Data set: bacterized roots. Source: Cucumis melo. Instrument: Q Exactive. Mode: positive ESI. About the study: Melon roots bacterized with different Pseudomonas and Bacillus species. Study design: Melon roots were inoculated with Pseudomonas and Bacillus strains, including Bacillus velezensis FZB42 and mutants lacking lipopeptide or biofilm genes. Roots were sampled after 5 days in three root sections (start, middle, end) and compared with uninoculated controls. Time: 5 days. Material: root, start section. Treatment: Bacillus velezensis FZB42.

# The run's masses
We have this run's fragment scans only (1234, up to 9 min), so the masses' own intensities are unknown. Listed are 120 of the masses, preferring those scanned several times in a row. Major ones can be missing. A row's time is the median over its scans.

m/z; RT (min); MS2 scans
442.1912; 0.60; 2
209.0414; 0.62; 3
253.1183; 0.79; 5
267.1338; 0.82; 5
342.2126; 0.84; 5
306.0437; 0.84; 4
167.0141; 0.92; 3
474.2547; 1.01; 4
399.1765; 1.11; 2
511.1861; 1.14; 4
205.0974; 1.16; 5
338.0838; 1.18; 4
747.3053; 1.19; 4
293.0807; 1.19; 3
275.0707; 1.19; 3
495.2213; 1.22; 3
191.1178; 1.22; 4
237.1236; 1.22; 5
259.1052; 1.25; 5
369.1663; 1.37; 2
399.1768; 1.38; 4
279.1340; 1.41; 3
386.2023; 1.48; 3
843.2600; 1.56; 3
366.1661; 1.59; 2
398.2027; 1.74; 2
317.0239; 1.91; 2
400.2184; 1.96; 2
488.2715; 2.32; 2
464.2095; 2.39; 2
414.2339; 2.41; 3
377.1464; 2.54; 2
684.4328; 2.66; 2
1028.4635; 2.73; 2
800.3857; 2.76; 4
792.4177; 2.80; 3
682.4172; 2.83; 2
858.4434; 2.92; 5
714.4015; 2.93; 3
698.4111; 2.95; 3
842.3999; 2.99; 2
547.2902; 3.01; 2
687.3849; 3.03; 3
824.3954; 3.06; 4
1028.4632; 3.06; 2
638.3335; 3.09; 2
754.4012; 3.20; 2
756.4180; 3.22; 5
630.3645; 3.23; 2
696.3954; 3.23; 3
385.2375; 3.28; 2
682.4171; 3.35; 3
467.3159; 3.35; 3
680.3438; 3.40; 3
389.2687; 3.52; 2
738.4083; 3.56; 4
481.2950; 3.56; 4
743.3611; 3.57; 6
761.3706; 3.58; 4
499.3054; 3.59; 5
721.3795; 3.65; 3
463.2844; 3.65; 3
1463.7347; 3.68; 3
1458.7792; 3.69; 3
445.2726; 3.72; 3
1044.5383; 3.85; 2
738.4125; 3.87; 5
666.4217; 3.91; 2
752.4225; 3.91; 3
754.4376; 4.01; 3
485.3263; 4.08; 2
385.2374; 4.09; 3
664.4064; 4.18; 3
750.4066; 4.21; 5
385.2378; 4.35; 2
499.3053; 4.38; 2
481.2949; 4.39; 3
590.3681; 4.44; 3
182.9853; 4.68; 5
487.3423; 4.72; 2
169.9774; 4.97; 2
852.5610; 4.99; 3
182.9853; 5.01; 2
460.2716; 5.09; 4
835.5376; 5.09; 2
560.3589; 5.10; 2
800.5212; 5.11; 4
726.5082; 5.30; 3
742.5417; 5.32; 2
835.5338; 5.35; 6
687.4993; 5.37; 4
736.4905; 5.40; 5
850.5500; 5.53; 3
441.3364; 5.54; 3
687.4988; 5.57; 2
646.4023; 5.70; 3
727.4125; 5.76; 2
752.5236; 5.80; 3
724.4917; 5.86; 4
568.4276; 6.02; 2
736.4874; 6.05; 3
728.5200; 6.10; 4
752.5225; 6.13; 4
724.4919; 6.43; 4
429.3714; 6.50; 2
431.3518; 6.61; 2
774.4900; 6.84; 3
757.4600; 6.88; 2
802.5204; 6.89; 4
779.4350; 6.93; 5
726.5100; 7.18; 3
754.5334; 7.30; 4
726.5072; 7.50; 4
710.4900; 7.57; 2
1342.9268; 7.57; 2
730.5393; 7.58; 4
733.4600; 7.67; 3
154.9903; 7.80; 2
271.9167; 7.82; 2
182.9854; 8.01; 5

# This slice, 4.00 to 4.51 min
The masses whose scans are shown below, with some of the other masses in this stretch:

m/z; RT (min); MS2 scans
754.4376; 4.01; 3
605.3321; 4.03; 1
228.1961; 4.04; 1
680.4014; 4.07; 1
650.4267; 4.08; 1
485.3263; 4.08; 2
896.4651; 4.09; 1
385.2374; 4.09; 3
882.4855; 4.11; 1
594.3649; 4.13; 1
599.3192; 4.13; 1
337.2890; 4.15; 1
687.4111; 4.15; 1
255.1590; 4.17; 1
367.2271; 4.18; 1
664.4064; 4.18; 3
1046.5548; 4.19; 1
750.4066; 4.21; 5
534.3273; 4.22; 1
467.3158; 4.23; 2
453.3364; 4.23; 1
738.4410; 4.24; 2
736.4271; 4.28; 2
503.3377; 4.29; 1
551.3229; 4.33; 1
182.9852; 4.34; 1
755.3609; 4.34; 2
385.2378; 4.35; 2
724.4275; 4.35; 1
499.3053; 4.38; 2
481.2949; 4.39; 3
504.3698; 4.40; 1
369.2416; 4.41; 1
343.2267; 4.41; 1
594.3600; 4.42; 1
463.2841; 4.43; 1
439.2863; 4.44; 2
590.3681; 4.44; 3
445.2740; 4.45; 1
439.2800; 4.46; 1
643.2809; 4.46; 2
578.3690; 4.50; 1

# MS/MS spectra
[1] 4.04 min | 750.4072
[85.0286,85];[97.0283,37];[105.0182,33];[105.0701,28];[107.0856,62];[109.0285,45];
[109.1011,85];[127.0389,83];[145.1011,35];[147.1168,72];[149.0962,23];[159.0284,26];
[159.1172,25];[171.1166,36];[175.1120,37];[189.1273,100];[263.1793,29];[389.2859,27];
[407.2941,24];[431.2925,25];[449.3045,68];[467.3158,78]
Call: Likely formula C39H56O13 ([M+NH4]+, ion C39H60NO13+). (p = 0.80).
Chance of each structure for C39H56O13 [M+NH4]+: CC(C)=CC1CC(C)(O)C2C(CC3(C)C4CC=C5C(CC(OC6OC(COC(=O)CC(=O)O)C(O)C(O)C6O)C(=O)C5(C)C)C4(C)C(=O)CC23C)O1 (in silico), p=0.22; other, p=0.78
Annotated peaks: 467.3158 = C30H43O4+; 449.3045 = C30H41O3+; 431.2925 = C30H39O2+; 407.2941 = C28H39O2+; 263.1793 = C20H23+; 189.1273 = C13H17O+; 175.1120 = C12H15O+; 171.1166 = C13H15+; 159.1172 = C12H15+; 159.0284 = C6H7O5+; 149.0962 = C10H13O+; 147.1168 = C11H15+; 145.1011 = C11H13+; 127.0389 = C6H7O3+; 109.1011 = C8H13+; 109.0285 = C6H5O2+; 107.0856 = C8H11+; 105.0701 = C8H9+; 105.0182 = C3H5O4+; 97.0283 = C5H5O2+; 85.0286 = C4H5O2+

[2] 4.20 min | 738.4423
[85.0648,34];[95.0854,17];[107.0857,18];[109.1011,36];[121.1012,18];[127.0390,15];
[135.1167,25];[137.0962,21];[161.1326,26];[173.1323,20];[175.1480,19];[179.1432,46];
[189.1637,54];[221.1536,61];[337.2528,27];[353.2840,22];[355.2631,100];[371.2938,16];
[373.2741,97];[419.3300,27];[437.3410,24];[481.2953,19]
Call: Ranked ion formulas (unconfirmed): C39H64NO12+, score 0.62. Assuming C39H64NO12+: assigned ions: 437.3410 C30H45O2+, 419.3300 C30H43O+, 373.2741 C24H37O3+, 371.2938 C25H39O2+, 355.2631 C24H35O2+, 353.2840 C25H37O+, 337.2528 C24H33O+, 221.1536 C14H21O2+, 189.1637 C14H21+, 179.1432 C12H19O+, 175.1480 C13H19+, 173.1323 C13H17+, 161.1326 C12H17+, 137.0962 C9H13O+, 135.1167 C10H15+, 127.0390 C6H7O3+, 109.1011 C8H13+, 107.0857 C8H11+, 95.0854 C7H11+, 85.0648 C5H9O+. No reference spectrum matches.

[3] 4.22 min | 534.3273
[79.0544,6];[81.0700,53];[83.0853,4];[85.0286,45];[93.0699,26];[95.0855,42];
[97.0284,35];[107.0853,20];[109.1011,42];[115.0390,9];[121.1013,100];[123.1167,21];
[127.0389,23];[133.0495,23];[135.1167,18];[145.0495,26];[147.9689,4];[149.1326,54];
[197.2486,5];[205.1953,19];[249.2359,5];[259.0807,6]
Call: Likely formula C26H44O10 ([M+NH4]+, ion C26H48NO10+). (p = 1.00). Likely class: Prenol lipids.
Chance of each structure for C26H44O10 [M+NH4]+: CC1CCC(C(C)(C)OC2OC(COC3OCC(O)C(O)C3O)C(O)C(O)C2O)CC2=C1CCC2C, p=0.08; C=CC(C)(CCC=C(C)CCC=C(C)C)OC1OC(COC2OCC(O)C(O)C2O)C(O)C(O)C1O (in silico), p=0.04; other, p=0.88
Annotated peaks: 259.0807 = C11H15O7+; 205.1953 = C15H25+; 149.1326 = C11H17+; 145.0495 = C6H9O4+; 135.1167 = C10H15+; 133.0495 = C5H9O4+; 127.0389 = C6H7O3+; 123.1167 = C9H15+; 115.0390 = C5H7O3+; 109.1011 = C8H13+; 107.0853 = C8H11+; 97.0284 = C5H5O2+; 95.0855 = C7H11+; 93.0699 = C7H9+; 85.0286 = C4H5O2+; 81.0700 = C6H9+; 79.0544 = C6H7+

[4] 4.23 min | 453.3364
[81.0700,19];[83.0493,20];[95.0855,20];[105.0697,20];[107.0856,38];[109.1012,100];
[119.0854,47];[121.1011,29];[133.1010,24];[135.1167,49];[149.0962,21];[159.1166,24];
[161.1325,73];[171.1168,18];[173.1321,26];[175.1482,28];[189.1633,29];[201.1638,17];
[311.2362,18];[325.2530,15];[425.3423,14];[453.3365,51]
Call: Ion formula C30H45O3+; adduct and structure open. (p = 1.00).
Annotated peaks: 453.3365 = C30H45O3+ precursor; 425.3423 = C29H45O2+ (CO lost); 325.2530 = C23H33O+; 311.2362 = C22H31O+; 201.1638 = C15H21+; 189.1633 = C14H21+; 175.1482 = C13H19+; 173.1321 = C13H17+; 171.1168 = C13H15+; 161.1325 = C12H17+; 159.1166 = C12H15+; 149.0962 = C10H13O+; 135.1167 = C10H15+; 133.1010 = C10H13+; 119.0854 = C9H11+; 109.1012 = C8H13+; 107.0856 = C8H11+; 105.0697 = C8H9+; 95.0855 = C7H11+; 83.0493 = C5H7O+; 81.0700 = C6H9+

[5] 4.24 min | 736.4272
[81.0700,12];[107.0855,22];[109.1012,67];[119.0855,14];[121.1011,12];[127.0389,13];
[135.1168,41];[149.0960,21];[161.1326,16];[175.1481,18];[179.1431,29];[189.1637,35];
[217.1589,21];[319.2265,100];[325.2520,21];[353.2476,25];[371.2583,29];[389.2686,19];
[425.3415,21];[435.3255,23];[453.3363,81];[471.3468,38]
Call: Likely formula C39H58O12 ([M+NH4]+, ion C39H62NO12+). (p = 0.87).
Annotated peaks: 471.3468 = C30H47O4+; 453.3363 = C30H45O3+; 435.3255 = C30H43O2+; 425.3415 = C29H45O2+; 389.2686 = C24H37O4+; 371.2583 = C24H35O3+; 353.2476 = C24H33O2+; 325.2520 = C23H33O+; 319.2265 = C20H31O3+; 217.1589 = C15H21O+; 189.1637 = C14H21+; 179.1431 = C12H19O+; 175.1481 = C13H19+; 161.1326 = C12H17+; 149.0960 = C10H13O+; 135.1168 = C10H15+; 127.0389 = C6H7O3+; 119.0855 = C9H11+; 109.1012 = C8H13+; 107.0855 = C8H11+; 81.0700 = C6H9+

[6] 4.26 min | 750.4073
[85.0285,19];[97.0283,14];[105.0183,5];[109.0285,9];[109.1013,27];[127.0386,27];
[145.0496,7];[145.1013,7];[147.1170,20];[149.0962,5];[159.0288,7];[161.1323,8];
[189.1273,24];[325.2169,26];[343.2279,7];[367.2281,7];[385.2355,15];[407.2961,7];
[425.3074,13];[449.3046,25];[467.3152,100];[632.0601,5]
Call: Likely formula C39H56O13 ([M+NH4]+, ion C39H60NO13+). (p = 0.80).
Chance of each structure for C39H56O13 [M+NH4]+: CC(C)=CC1CC(C)(O)C2C(CC3(C)C4CC=C5C(CC(OC6OC(COC(=O)CC(=O)O)C(O)C(O)C6O)C(=O)C5(C)C)C4(C)C(=O)CC23C)O1 (in silico), p=0.17; other, p=0.83
Annotated peaks: 467.3152 = C30H43O4+; 449.3046 = C30H41O3+; 407.2961 = C28H39O2+; 385.2355 = C24H33O4+; 367.2281 = C24H31O3+; 343.2279 = C22H31O3+; 325.2169 = C22H29O2+; 189.1273 = C13H17O+; 161.1323 = C12H17+; 159.0288 = C6H7O5+; 149.0962 = C10H13O+; 147.1170 = C11H15+; 145.1013 = C11H13+; 145.0496 = C6H9O4+; 127.0386 = C6H7O3+; 109.1013 = C8H13+; 109.0285 = C6H5O2+; 105.0183 = C3H5O4+; 97.0283 = C5H5O2+; 85.0285 = C4H5O2+

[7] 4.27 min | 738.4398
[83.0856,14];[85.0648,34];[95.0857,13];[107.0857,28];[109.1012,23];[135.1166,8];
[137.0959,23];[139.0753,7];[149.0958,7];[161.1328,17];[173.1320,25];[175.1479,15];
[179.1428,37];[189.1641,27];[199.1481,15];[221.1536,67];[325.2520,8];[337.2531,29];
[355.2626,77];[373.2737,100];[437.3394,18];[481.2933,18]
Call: Small ions: 173.1320 C13H17+, 161.1328 C12H17+, 137.0959 C9H13O+, 135.1166 C10H15+, 109.1012 C8H13+, 107.0857 C8H11+, 95.0857 C7H11+, 85.0648 C5H9O+, 83.0856 C6H11+. No formula scored well. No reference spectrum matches.

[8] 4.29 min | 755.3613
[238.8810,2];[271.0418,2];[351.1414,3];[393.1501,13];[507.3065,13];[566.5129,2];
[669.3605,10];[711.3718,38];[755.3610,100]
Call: Likely formula C39H56O13 ([M+Na]+, ion C39H56NaO13+). (p = 0.80).
Chance of each structure for C39H56O13 [M+Na]+: CC(C)=CC1CC(C)(O)C2C(CC3(C)C4CC=C5C(CC(OC6OC(COC(=O)CC(=O)O)C(O)C(O)C6O)C(=O)C5(C)C)C4(C)C(=O)CC23C)O1 (in silico), p=0.12; other, p=0.88
Annotated peaks: 755.3610 = C39H56NaO13+ precursor; 711.3718 = C38H56NaO11+ (CO2 lost); 669.3605 = C36H54NaO10+ (C3H2O3 lost); 507.3065 = C30H44NaO5+; 393.1501 = C27H21O3+; 351.1414 = C16H24NaO7+; 271.0418 = C9H12NaO8+

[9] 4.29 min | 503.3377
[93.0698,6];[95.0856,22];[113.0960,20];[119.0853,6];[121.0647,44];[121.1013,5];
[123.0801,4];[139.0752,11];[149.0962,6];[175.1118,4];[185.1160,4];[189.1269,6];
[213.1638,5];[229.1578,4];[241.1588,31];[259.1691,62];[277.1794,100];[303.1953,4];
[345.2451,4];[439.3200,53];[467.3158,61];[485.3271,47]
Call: Ion formula C30H47O6+; adduct and structure open. (p = 0.97).
Annotated peaks: 485.3271 = C30H45O5+ (H2O lost); 467.3158 = C30H43O4+ (2 H2O lost); 439.3200 = C29H43O3+ (CH2O2 + H2O lost); 277.1794 = C17H25O3+; 259.1691 = C17H23O2+; 241.1588 = C17H21O+; 229.1578 = C16H21O+; 213.1638 = C16H21+; 189.1269 = C13H17O+; 175.1118 = C12H15O+; 149.0962 = C10H13O+; 139.0752 = C8H11O2+; 121.0647 = C8H9O+; 119.0853 = C9H11+; 113.0960 = C7H13O+; 95.0856 = C7H11+; 93.0698 = C7H9+

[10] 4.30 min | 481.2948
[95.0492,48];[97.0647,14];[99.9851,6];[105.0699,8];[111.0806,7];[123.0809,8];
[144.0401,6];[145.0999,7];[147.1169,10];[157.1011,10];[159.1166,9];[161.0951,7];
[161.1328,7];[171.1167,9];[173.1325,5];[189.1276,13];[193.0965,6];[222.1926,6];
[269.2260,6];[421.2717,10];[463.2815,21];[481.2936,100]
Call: Tentative composition C30H41O5+. A better scan would help confirm this. (p = 0.79).
Annotated peaks: 481.2936 = C30H41O5+ precursor; 269.2260 = C20H29+; 189.1276 = C13H17O+; 173.1325 = C13H17+; 171.1167 = C13H15+; 161.1328 = C12H17+; 161.0951 = C11H13O+; 159.1166 = C12H15+; 157.1011 = C12H13+; 147.1169 = C11H15+; 123.0809 = C8H11O+; 111.0806 = C7H11O+; 105.0699 = C8H9+; 97.0647 = C6H9O+; 95.0492 = C6H7O+

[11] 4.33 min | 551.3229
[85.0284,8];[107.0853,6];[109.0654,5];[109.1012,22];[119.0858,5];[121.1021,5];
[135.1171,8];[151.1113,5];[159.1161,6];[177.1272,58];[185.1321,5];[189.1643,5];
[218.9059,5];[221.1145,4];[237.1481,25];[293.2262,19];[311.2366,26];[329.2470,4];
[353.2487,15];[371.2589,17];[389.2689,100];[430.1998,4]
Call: Precursor loses C6H10O5 to 389.2689, C6H12O6 to 371.2589. Ranked ion formulas (unconfirmed): C30H47O9+, score 0.75. Assuming C30H47O9+: peaks explained: 389.2689 C24H37O4+, 371.2589 C24H35O3+, 353.2487 C24H33O2+, 329.2470 C22H33O2+, 311.2366 C22H31O+, 293.2262 C22H29+, 237.1481 C14H21O3+, 189.1643 C14H21+, 185.1321 C14H17+, 177.1272 C12H17O+, 159.1161 C12H15+, 151.1113 C10H15O+, 135.1171 C10H15+, 119.0858 C9H11+, 109.1012 C8H13+, 109.0654 C7H9O+, 107.0853 C8H11+, 85.0284 C4H5O2+. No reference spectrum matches.

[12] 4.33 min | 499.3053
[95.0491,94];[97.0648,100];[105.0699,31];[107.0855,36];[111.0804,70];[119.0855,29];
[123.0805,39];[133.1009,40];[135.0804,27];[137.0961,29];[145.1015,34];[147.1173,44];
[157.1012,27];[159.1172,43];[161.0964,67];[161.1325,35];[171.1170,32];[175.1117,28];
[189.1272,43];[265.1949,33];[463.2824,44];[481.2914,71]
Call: Tentatively C=C(C)C=CC(=O)C(C)(O)C1C(O)CC2(C)C3CC=C4C(CC(O)C(=O)C4(C)C)C3(C)C(=O)CC12C (C30H42O6, [M+H]+). (p = 0.55).
Chance of each structure: C=C(C)C=CC(=O)C(C)(O)C1C(O)CC2(C)C3CC=C4C(CC(O)C(=O)C4(C)C)C3(C)C(=O)CC12C as [M+H]+, p=0.55; Cucurbitacin D, CC(C)(O)C=CC(=O)C(C)(O)C1C(O)CC2(C)C3CC=C4C(CC(O)C(=O)C4(C)C)C3(C)C(=O)CC12C as [M+H-H2O]+, p=0.15; other, p=0.30
Annotated peaks: 463.2824 = C30H39O4+ (2 H2O lost); 265.1949 = C20H25+; 189.1272 = C13H17O+; 175.1117 = C12H15O+; 171.1170 = C13H15+; 161.1325 = C12H17+; 161.0964 = C11H13O+; 159.1172 = C12H15+; 157.1012 = C12H13+; 147.1173 = C11H15+; 145.1015 = C11H13+; 137.0961 = C9H13O+; 135.0804 = C9H11O+; 133.1009 = C10H13+; 123.0805 = C8H11O+; 119.0855 = C9H11+; 111.0804 = C7H11O+; 107.0855 = C8H11+; 105.0699 = C8H9+; 97.0648 = C6H9O+; 95.0491 = C6H7O+

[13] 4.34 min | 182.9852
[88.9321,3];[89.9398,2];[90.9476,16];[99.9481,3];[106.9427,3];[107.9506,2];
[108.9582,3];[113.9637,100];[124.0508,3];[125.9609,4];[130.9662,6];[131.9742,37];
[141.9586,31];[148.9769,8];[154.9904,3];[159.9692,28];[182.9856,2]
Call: Reads as inorganic or metal-containing ion. (p = 0.80)

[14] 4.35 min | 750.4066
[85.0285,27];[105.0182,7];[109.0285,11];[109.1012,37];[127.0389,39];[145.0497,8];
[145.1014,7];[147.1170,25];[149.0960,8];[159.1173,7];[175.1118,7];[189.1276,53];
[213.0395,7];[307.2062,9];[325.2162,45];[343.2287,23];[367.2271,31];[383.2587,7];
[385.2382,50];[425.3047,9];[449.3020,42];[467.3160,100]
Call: Tentative composition C39H60NO13+. (p = 0.86).
Annotated peaks: 467.3160 = C30H43O4+; 425.3047 = C28H41O3+; 385.2382 = C24H33O4+; 383.2587 = C25H35O3+; 367.2271 = C24H31O3+; 343.2287 = C25H29N+•; 325.2162 = C22H29O2+; 307.2062 = C22H27O+; 213.0395 = C9H9O6+; 189.1276 = C13H17O+; 175.1118 = C12H15O+; 159.1173 = C12H15+; 149.0960 = C10H13O+; 147.1170 = C11H15+; 145.1014 = C11H13+; 145.0497 = C6H9O4+; 127.0389 = C6H7O3+; 109.1012 = C8H13+; 109.0285 = C6H5O2+; 105.0182 = C3H5O4+; 85.0285 = C4H5O2+

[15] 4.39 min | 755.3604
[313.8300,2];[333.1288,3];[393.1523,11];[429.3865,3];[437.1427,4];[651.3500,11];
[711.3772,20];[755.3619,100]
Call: Likely formula C39H56O13 ([M+Na]+, ion C39H56NaO13+). A better scan would help confirm this. (p = 0.74).
Annotated peaks: 755.3619 = C39H56NaO13+ precursor; 393.1523 = C18H26NaO8+; 333.1288 = C25H17O+

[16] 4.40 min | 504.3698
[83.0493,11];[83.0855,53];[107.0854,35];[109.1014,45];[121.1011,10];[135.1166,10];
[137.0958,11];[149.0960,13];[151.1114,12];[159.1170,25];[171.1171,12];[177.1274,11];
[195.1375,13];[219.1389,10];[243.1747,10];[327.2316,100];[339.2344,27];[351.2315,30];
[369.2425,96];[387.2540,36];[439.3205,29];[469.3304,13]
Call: Tentative composition C30H50NO5+. (p = 0.53).
Annotated peaks: 469.3304 = C30H45O4+ (H2O + NH3 lost); 439.3205 = C29H43O3+; 387.2540 = C24H35O4+; 327.2316 = C22H31O2+; 243.1747 = C17H23O+; 219.1389 = C14H19O2+; 195.1375 = C12H19O2+; 177.1274 = C12H17O+; 171.1171 = C13H15+; 159.1170 = C12H15+; 151.1114 = C10H15O+; 149.0960 = C10H13O+; 137.0958 = C9H13O+; 135.1166 = C10H15+; 109.1014 = C8H13+; 107.0854 = C8H11+; 83.0855 = C6H11+; 83.0493 = C5H7O+

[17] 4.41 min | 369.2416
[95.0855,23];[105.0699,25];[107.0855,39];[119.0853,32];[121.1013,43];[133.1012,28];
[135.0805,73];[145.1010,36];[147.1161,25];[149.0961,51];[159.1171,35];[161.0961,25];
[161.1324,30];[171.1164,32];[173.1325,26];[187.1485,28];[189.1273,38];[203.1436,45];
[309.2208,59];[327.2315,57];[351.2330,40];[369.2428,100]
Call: Tentative composition C24H33O3+. (p = 0.80).
Annotated peaks: 369.2428 = C24H33O3+ precursor; 351.2330 = C24H31O2+ (H2O lost); 327.2315 = C22H31O2+ (C2H2O lost); 309.2208 = C22H29O+ (C2H4O2 lost); 203.1436 = C14H19O+; 189.1273 = C13H17O+; 187.1485 = C14H19+; 173.1325 = C13H17+; 171.1164 = C13H15+; 161.1324 = C12H17+; 161.0961 = C11H13O+; 159.1171 = C12H15+; 149.0961 = C10H13O+; 147.1161 = C11H15+; 145.1010 = C11H13+; 135.0805 = C9H11O+; 133.1012 = C10H13+; 119.0853 = C9H11+; 107.0855 = C8H11+; 105.0699 = C8H9+; 95.0855 = C7H11+

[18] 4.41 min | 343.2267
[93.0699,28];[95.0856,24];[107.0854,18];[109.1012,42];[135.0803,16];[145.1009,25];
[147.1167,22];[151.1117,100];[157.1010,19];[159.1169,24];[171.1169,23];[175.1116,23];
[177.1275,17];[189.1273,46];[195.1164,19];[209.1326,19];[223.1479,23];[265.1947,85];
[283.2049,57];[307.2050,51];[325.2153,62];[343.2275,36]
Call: Ion formula C22H31O3+; adduct and structure open. (p = 1.00).
Annotated peaks: 343.2275 = C22H31O3+ precursor; 325.2153 = C22H29O2+ (H2O lost); 307.2050 = C22H27O+ (2 H2O lost); 283.2049 = C20H27O+ (C2H4O2 lost); 265.1947 = C20H25+ (C2H6O3 lost); 223.1479 = C17H19+; 209.1326 = C16H17+; 195.1164 = C15H15+; 189.1273 = C13H17O+; 177.1275 = C12H17O+; 175.1116 = C12H15O+; 171.1169 = C13H15+; 159.1169 = C12H15+; 157.1010 = C12H13+; 151.1117 = C10H15O+; 147.1167 = C11H15+; 145.1009 = C11H13+; 135.0803 = C9H11O+; 109.1012 = C8H13+; 107.0854 = C8H11+; 95.0856 = C7H11+; 93.0699 = C7H9+

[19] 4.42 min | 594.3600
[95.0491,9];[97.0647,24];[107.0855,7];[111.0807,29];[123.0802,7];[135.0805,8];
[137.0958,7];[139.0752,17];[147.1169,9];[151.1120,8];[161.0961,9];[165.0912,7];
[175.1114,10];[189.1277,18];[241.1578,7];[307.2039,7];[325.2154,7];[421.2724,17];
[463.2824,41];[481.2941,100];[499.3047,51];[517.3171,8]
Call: Small ions: 151.1120 C10H15O+, 147.1169 C11H15+, 135.0805 C9H11O+, 123.0802 C8H11O+, 111.0807 C7H11O+, 107.0855 C8H11+, 97.0647 C6H9O+, 95.0491 C6H7O+. Ranked ion formulas (unconfirmed): C30H53NNaO9+, score 0.12. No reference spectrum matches.

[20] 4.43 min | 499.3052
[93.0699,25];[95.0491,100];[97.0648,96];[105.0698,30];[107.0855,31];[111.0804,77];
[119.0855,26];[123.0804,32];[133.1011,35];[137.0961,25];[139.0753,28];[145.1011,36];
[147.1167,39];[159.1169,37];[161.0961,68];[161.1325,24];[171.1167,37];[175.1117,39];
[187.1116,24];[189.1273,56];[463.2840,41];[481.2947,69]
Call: Ion formula C30H43O6+; adduct and structure open. (p = 1.00).
Annotated peaks: 481.2947 = C30H41O5+ (H2O lost); 463.2840 = C30H39O4+ (2 H2O lost); 189.1273 = C13H17O+; 187.1116 = C13H15O+; 175.1117 = C12H15O+; 171.1167 = C13H15+; 161.1325 = C12H17+; 161.0961 = C11H13O+; 159.1169 = C12H15+; 147.1167 = C11H15+; 145.1011 = C11H13+; 139.0753 = C8H11O2+; 137.0961 = C9H13O+; 133.1011 = C10H13+; 123.0804 = C8H11O+; 119.0855 = C9H11+; 111.0804 = C7H11O+; 107.0855 = C8H11+; 105.0698 = C8H9+; 97.0648 = C6H9O+; 95.0491 = C6H7O+; 93.0699 = C7H9+

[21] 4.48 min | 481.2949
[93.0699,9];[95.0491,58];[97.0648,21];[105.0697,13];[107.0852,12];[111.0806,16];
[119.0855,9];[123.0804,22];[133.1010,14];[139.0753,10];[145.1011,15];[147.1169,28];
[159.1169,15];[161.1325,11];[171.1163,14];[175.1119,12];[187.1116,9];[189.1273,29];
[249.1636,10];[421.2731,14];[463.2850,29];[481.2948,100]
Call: Elutes with scan 12, and together they fit one molecule, C30H42O6, as [M+H]+ there and [M+H-H2O]+ here. So this ion is probably C30H41O5+.
Annotated peaks: 481.2948 = C30H41O5+ precursor; 463.2850 = C30H39O4+ (H2O lost); 421.2731 = C28H37O3+ (C2H4O2 lost); 249.1636 = C19H21+; 189.1273 = C13H17O+; 187.1116 = C13H15O+; 175.1119 = C12H15O+; 171.1163 = C13H15+; 161.1325 = C12H17+; 159.1169 = C12H15+; 147.1169 = C11H15+; 145.1011 = C11H13+; 139.0753 = C8H11O2+; 133.1010 = C10H13+; 123.0804 = C8H11O+; 119.0855 = C9H11+; 111.0806 = C7H11O+; 107.0852 = C8H11+; 105.0697 = C8H9+; 97.0648 = C6H9O+; 95.0491 = C6H7O+; 93.0699 = C7H9+

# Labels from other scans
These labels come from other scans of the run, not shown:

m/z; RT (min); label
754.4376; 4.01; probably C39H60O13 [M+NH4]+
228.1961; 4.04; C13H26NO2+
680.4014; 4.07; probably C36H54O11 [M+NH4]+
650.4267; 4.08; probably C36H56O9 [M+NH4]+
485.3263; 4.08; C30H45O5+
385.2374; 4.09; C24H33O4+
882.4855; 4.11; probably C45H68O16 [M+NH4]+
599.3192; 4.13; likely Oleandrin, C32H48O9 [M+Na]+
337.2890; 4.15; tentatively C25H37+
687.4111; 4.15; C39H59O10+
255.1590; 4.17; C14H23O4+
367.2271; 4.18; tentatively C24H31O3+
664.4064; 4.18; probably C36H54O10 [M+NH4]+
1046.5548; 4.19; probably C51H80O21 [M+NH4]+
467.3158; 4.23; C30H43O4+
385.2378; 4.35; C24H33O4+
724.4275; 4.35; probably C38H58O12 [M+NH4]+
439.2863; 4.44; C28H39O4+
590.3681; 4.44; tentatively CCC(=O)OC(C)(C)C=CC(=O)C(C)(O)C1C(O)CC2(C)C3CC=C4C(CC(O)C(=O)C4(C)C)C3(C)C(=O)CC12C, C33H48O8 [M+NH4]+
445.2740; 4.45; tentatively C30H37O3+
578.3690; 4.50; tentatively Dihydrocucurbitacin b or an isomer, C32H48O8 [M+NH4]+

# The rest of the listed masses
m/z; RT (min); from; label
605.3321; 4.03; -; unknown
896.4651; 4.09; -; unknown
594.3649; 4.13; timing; probably [M+NH4]+ of the molecule that gives 599.3192 (likely Oleandrin)
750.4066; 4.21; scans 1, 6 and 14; probably C39H56O13 [M+NH4]+
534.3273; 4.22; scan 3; probably C26H44O10 [M+NH4]+
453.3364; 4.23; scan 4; C30H45O3+
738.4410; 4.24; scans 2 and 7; unknown
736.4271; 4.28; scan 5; probably C39H58O12 [M+NH4]+
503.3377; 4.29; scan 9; C30H47O6+
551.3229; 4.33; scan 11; unknown
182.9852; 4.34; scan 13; probably an inorganic or metal-containing ion
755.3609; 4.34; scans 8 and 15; probably C39H56O13 [M+Na]+
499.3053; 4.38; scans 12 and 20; tentatively C=C(C)C=CC(=O)C(C)(O)C1C(O)CC2(C)C3CC=C4C(CC(O)C(=O)C4(C)C)C3(C)C(=O)CC12C, C30H42O6 [M+H]+
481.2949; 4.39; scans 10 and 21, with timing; probably [M+H-H2O]+ of the molecule that gives 499.3053 (C30H42O6)
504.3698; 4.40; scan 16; tentatively C30H50NO5+
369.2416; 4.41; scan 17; tentatively C24H33O3+
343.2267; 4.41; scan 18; C22H31O3+
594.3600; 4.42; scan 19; unknown
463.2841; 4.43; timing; probably [M+H-2H2O]+ of the molecule that gives 499.3053 (C30H42O6)
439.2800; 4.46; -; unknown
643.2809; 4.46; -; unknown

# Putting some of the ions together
- At 4.13 min, 2 masses probably come from one molecule, likely Oleandrin (C32H48O9): 599.3192 [M+Na]+ and 594.3649 [M+NH4]+.
- At 4.38 min, 3 masses probably come from one molecule, tentatively C=C(C)C=CC(=O)C(C)(O)C1C(O)CC2(C)C3CC=C4C(CC(O)C(=O)C4(C)C)C3(C)C(=O)CC12C (C30H42O6): 499.3053 [M+H]+, 481.2949 [M+H-H2O]+ and 463.2841 [M+H-2H2O]+.